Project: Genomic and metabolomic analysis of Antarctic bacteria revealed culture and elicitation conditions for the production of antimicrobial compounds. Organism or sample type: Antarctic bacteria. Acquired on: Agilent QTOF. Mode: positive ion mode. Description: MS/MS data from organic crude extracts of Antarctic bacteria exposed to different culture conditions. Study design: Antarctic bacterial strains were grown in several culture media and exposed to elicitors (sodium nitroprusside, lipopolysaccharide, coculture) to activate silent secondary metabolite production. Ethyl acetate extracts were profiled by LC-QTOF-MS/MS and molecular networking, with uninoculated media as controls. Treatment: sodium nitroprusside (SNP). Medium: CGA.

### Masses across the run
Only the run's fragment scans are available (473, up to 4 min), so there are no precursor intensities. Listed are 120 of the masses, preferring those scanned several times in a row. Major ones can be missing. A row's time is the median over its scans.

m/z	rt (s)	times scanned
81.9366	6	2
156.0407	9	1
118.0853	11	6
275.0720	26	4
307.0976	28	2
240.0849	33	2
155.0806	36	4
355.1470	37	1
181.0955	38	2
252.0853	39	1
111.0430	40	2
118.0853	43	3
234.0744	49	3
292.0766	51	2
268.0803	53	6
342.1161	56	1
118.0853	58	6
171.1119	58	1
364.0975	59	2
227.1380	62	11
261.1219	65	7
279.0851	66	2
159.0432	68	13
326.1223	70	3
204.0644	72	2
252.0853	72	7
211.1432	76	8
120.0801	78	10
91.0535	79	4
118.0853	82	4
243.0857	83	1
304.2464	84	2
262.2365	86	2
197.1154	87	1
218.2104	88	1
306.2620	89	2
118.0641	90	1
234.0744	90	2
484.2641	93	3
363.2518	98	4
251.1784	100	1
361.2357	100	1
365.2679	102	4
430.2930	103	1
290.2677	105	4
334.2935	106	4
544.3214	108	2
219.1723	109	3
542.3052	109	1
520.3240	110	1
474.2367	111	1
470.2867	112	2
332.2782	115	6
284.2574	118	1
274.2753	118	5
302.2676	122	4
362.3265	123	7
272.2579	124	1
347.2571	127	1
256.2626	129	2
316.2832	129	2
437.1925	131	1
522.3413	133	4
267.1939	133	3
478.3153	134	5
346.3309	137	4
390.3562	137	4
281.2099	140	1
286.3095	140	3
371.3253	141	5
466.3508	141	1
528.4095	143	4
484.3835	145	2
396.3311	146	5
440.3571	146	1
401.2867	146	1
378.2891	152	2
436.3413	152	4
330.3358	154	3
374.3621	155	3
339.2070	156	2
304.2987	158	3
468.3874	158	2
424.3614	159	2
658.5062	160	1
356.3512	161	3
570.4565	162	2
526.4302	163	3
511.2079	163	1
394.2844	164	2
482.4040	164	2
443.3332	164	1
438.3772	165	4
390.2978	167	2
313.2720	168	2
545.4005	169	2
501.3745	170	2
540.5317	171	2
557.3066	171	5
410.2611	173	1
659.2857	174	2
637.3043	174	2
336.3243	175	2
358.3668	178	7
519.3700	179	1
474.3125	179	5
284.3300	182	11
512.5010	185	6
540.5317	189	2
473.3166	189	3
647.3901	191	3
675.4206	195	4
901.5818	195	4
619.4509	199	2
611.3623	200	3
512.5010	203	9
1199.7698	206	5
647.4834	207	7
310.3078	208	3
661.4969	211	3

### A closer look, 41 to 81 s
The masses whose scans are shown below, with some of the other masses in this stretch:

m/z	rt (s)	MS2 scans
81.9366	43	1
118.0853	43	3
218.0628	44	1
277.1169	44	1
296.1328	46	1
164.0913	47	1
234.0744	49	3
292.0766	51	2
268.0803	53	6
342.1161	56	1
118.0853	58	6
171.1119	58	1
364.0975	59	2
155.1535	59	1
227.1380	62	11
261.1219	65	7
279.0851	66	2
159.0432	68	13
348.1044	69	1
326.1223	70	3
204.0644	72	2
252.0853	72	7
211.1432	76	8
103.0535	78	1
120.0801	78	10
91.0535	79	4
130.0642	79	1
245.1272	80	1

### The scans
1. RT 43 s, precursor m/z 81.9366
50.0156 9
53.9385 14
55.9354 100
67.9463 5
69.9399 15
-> Likely inorganic or metal-containing ion.

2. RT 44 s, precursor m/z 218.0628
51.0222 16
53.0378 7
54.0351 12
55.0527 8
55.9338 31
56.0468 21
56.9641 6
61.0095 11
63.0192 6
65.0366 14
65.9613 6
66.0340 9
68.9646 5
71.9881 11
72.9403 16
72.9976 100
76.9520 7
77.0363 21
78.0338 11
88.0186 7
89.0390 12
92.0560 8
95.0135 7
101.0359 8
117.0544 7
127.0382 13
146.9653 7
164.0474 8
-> Small ions: 89.0390 C7H5+, 78.0338 C5H4N+, 66.0340 C4H4N+, 55.0527 C4H7+, 54.0351 C3H4N+.

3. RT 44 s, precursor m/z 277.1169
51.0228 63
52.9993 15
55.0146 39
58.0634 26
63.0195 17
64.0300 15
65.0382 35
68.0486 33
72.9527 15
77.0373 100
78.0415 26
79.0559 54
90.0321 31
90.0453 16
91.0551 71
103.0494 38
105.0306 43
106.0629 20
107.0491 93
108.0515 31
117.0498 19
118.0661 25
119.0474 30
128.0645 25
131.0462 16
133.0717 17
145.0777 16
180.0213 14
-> Best ion formula, uncertain: C14H17N2O4+.
Fragment ions:
m/z 51.0228 C4H3+
m/z 58.0634 C3H8N+
m/z 65.0382 C5H5+
m/z 68.0486 C4H6N+
m/z 77.0373 C6H5+
m/z 90.0321 C6H4N+
m/z 91.0551 C7H7+
m/z 103.0494 C3H7N2O2+
m/z 105.0306 C2H5N2O3+
m/z 107.0491 C7H7O+
m/z 118.0661 C8H8N+
m/z 119.0474 C8H7O+
m/z 131.0462 C4H7N2O3+

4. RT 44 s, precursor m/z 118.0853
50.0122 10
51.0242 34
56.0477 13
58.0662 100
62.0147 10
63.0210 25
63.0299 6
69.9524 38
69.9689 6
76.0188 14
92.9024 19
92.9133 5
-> Best ion formula, uncertain: C5H12NO2+.
Fragment ions:
m/z 51.0242 C4H3+
m/z 56.0477 C3H6N+
m/z 58.0662 C3H8N+

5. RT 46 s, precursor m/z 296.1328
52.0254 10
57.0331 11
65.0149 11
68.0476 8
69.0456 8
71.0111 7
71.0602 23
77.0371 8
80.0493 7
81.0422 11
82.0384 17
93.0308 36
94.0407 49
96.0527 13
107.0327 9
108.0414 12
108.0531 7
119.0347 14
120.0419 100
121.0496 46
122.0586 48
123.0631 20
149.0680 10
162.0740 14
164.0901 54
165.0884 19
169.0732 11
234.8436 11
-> [M+H]+ of C12H17N5O4, probably N6,N6-Dimethyladenosine, CN(C)c1ncnc2c1ncn2C1OC(CO)C(O)C1O.
Ranked candidates for C12H17N5O4 [M+H]+:
N6,N6-Dimethyladenosine, CN(C)c1ncnc2c1ncn2C1OC(CO)C(O)C1O (74%)
none of these (26%)
Fragment ions:
m/z 57.0331 C3H5O+
m/z 69.0456 C3H5N2+
m/z 71.0602 C3H7N2+
m/z 77.0371 C6H5+
m/z 80.0493 C5H6N+
m/z 82.0384 C3H4N3+
m/z 94.0407 C4H4N3+
m/z 107.0327 C3H7O4+
m/z 122.0586 C7H8NO+
m/z 164.0901 C6H14NO4+

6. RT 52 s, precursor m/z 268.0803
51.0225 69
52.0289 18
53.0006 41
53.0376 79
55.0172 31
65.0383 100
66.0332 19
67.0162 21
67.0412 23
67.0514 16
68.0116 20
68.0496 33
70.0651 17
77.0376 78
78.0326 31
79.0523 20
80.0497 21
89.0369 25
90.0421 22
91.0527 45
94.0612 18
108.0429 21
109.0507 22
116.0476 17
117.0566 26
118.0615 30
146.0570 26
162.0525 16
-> Best formula C12H13NO6 as [M+H]+; not identified further.
Fragment ions:
m/z 51.0225 C4H3+
m/z 53.0006 C3HO+
m/z 53.0376 C4H5+
m/z 55.0172 C3H3O+
m/z 65.0383 C5H5+
m/z 66.0332 C4H4N+
m/z 67.0162 C4H3O+
m/z 68.0116 C3H2NO+
m/z 68.0496 C4H6N+
m/z 70.0651 C4H8N+
m/z 77.0376 C6H5+
m/z 78.0326 C5H4N+
m/z 80.0497 C5H6N+
m/z 89.0369 C7H5+
m/z 91.0527 C7H7+
m/z 108.0429 C6H6NO+
m/z 109.0507 C3H9O4+
m/z 116.0476 C8H6N+

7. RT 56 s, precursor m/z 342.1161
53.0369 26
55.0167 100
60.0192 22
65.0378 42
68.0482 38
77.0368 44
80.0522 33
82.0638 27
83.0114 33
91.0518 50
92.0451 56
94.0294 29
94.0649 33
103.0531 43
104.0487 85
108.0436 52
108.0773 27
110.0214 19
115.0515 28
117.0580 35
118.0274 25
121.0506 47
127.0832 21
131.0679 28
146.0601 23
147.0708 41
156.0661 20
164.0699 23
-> Small ions: 55.0167 C3H3O+.

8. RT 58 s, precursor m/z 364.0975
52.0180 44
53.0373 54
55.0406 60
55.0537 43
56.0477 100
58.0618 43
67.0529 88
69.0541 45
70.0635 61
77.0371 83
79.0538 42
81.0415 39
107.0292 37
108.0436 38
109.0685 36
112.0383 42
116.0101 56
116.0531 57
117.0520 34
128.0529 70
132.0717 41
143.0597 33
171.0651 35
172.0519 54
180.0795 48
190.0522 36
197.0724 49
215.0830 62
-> Small ions: 70.0635 C4H8N+, 56.0477 C3H6N+, 55.0537 C4H7+, 52.0180 C3H2N+.

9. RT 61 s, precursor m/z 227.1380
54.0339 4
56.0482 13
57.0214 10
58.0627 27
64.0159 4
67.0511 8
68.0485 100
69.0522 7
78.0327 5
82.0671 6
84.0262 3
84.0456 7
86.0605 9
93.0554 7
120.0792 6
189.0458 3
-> C11H19N2O3+; most likely C11H18N2O3 as [M+H]+. No structure assigned.
Ranked candidates for C11H18N2O3 [M+H]+:
CC(C)CC1NC(=O)C2C(O)CCN2C1=O (10%)
cyclo(L-Leu-L-4-Hyp), CC(C)CC1NC(=O)C2CC(O)CN2C1=O (9%)
CCC(C)C1NC(=O)C2C(O)CCN2C1=O (6%)
CCC(C)C1NC(=O)C2CC(O)CN2C1=O (4%)
none of these (71%)
Fragment ions:
m/z 54.0339 C3H4N+
m/z 56.0482 C3H6N+
m/z 68.0485 C4H6N+
m/z 78.0327 C5H4N+
m/z 84.0456 C4H6NO+
m/z 86.0605 C4H8NO+
m/z 93.0554 C3H9O3+
m/z 120.0792 C8H10N+

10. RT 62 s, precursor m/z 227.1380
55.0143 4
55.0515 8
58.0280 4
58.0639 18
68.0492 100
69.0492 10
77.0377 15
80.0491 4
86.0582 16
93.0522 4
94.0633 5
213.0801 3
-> C11H19N2O3+; most likely C11H18N2O3 as [M+H]+. No structure assigned.
Ranked candidates for C11H18N2O3 [M+H]+:
cyclo(L-Leu-L-4-Hyp), CC(C)CC1NC(=O)C2CC(O)CN2C1=O (8%)
CC(C)CC1NC(=O)C2C(O)CCN2C1=O (4%)
none of these (88%)
Fragment ions:
m/z 58.0280 C2H4NO+
m/z 58.0639 C3H8N+
m/z 68.0492 C4H6N+
m/z 77.0377 C6H5+
m/z 86.0582 C4H8NO+
m/z 94.0633 C6H8N+

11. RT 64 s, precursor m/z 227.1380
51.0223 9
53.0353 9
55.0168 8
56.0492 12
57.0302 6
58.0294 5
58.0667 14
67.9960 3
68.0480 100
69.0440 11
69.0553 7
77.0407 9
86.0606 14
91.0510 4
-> C11H19N2O3+; most likely C11H18N2O3 as [M+H]+. No structure assigned.
Ranked candidates for C11H18N2O3 [M+H]+:
CC(C)CC1NC(=O)C2C(O)CCN2C1=O (10%)
cyclo(L-Leu-L-4-Hyp), CC(C)CC1NC(=O)C2CC(O)CN2C1=O (9%)
CCC(C)C1NC(=O)C2C(O)CCN2C1=O (6%)
CCC(C)C1NC(=O)C2CC(O)CN2C1=O (4%)
none of these (71%)
Fragment ions:
m/z 51.0223 C4H3+
m/z 55.0168 C3H3O+
m/z 56.0492 C3H6N+
m/z 58.0294 C2H4NO+
m/z 68.0480 C4H6N+
m/z 69.0440 C3H5N2+
m/z 86.0606 C4H8NO+

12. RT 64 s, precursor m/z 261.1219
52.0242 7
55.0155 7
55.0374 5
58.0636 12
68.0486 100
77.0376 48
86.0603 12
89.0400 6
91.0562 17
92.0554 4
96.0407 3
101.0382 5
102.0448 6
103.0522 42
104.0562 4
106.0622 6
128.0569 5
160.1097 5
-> C14H17N2O3+; most likely C14H16N2O3 as [M+H]+. No structure assigned.
Ranked candidates for C14H16N2O3 [M+H]+:
cyclo(Phe-4-Hyp), O=C1C(Cc2ccccc2)N=C(O)C2CC(O)CN12 (33%)
cyclo(-L-Phe-D-6-Hyp), O=C1C(Cc2ccccc2)N=C(O)C2(O)CCCN12 (7%)
CC12CCC(=O)N1C(Cc1ccccc1)C(=O)N2O (6%)
O=C1NC(Cc2ccccc2)C(=O)N2CCC(O)C12 (5%)
none of these (49%)
Fragment ions:
m/z 58.0636 C3H8N+
m/z 68.0486 C4H6N+
m/z 77.0376 C6H5+
m/z 86.0603 C4H8NO+
m/z 101.0382 C8H5+

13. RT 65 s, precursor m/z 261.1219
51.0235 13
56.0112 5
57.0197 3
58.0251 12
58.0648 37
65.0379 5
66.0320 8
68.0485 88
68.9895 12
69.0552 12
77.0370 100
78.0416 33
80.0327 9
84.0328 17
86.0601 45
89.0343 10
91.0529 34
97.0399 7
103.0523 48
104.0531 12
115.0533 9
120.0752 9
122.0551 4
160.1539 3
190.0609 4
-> C14H17N2O3+; most likely C14H16N2O3 as [M+H]+. No structure assigned.
Ranked candidates for C14H16N2O3 [M+H]+:
cyclo(Phe-4-Hyp), O=C1C(Cc2ccccc2)N=C(O)C2CC(O)CN12 (33%)
cyclo(-L-Phe-D-6-Hyp), O=C1C(Cc2ccccc2)N=C(O)C2(O)CCCN12 (7%)
CC12CCC(=O)N1C(Cc1ccccc1)C(=O)N2O (6%)
O=C1NC(Cc2ccccc2)C(=O)N2CCC(O)C12 (5%)
none of these (49%)
Fragment ions:
m/z 51.0235 C4H3+
m/z 58.0648 C3H8N+
m/z 65.0379 C5H5+
m/z 66.0320 C4H4N+
m/z 68.0485 C4H6N+
m/z 77.0370 C6H5+
m/z 80.0327 CH6NO3+
m/z 86.0601 C4H8NO+
m/z 89.0343 C2H5N2O2+
m/z 91.0529 C7H7+
m/z 97.0399 C4H5N2O+
m/z 103.0523 C8H7+
m/z 115.0533 C9H7+

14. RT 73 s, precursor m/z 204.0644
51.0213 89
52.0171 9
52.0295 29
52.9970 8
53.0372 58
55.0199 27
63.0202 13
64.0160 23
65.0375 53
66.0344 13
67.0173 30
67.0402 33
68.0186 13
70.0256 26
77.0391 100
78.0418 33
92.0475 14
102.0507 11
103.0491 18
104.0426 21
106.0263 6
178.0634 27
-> Best ion formula, uncertain: C11H10NO3+.
Fragment ions:
m/z 51.0213 C4H3+
m/z 52.0171 C3H2N+
m/z 53.0372 C4H5+
m/z 65.0375 C5H5+
m/z 66.0344 C4H4N+
m/z 67.0173 C4H3O+
m/z 77.0391 C6H5+

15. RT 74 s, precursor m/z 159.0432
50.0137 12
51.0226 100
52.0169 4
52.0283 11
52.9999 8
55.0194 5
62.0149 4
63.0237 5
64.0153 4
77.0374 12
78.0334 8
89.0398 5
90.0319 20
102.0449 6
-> The ion is C10H7O2+.
Ranked candidates for C10H6O2 [M+H]+:
4-oxo-4-phenylbut-2-ynal, O=CC#CC(=O)c1ccccc1 (6%)
1,4-Naphthoquinone, O=C1C=CC(=O)c2ccccc21 (4%)
none of these (90%)
Fragment ions:
m/z 51.0226 C4H3+
m/z 63.0237 C5H3+
m/z 77.0374 C6H5+
m/z 89.0398 C7H5+

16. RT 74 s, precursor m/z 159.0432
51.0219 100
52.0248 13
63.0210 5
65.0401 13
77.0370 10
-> The ion is C10H7O2+.
Ranked candidates for C10H6O2 [M+H]+:
4-oxo-4-phenylbut-2-ynal, O=CC#CC(=O)c1ccccc1 (6%)
1,4-Naphthoquinone, O=C1C=CC(=O)c2ccccc21 (4%)
none of these (90%)
Fragment ions:
m/z 51.0219 C4H3+
m/z 77.0370 C6H5+

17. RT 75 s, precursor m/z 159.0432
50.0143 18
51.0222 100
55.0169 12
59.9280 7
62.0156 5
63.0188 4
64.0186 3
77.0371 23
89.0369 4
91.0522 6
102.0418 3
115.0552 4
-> The ion is C10H7O2+.
Fragment ions:
m/z 51.0222 C4H3+
m/z 55.0169 C3H3O+
m/z 77.0371 C6H5+
m/z 115.0552 C9H7+

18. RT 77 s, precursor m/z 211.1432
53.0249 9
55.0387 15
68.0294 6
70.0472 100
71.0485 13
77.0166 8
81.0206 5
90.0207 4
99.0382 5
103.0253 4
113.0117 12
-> Best ion formula, uncertain: C11H19N2O2+. Some main peaks are unassigned, so the spectrum may be mixed.

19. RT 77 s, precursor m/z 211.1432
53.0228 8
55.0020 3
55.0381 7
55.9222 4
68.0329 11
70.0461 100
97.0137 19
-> Best ion formula, uncertain: C11H19N2O2+. A better scan would help confirm this. Some main peaks are unassigned, so the spectrum may be mixed.

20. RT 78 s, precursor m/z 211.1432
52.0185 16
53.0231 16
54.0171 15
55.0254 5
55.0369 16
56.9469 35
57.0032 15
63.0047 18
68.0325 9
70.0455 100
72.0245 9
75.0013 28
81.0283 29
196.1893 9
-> Best ion formula, uncertain: C11H19N2O2+. A better scan would help confirm this. Some main peaks are unassigned, so the spectrum may be mixed.

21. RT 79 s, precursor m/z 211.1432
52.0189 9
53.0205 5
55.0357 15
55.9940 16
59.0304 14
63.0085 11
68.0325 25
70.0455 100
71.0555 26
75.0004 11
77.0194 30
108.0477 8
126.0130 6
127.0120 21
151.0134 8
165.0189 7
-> Best ion formula, uncertain: C11H19N2O2+. A better scan would help confirm this. Some main peaks are unassigned, so the spectrum may be mixed.

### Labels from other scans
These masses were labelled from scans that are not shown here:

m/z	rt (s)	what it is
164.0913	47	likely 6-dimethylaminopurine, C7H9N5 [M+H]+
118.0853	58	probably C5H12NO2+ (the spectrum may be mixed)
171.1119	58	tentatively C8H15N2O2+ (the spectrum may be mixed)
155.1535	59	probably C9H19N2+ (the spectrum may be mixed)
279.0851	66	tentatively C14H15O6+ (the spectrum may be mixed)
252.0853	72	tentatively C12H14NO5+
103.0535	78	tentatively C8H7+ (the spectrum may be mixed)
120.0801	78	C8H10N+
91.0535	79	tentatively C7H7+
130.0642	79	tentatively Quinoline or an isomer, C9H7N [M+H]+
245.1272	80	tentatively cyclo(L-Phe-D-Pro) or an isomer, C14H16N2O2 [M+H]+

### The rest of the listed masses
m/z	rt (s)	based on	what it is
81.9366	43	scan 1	probably an inorganic or metal-containing ion
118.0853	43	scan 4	tentatively C5H12NO2+
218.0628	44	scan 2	unknown
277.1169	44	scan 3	tentatively C14H17N2O4+
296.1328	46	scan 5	likely N6,N6-Dimethyladenosine, C12H17N5O4 [M+H]+
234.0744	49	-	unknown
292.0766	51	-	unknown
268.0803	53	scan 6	probably C12H13NO6 [M+H]+
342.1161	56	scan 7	unknown
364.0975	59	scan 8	unknown
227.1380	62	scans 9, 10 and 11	probably C11H18N2O3 [M+H]+
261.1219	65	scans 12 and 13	probably C14H16N2O3 [M+H]+
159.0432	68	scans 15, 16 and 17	C10H7O2+
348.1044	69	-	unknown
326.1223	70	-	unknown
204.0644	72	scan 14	tentatively C11H10NO3+
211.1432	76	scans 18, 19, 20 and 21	tentatively C11H19N2O2+ (the spectrum may be mixed)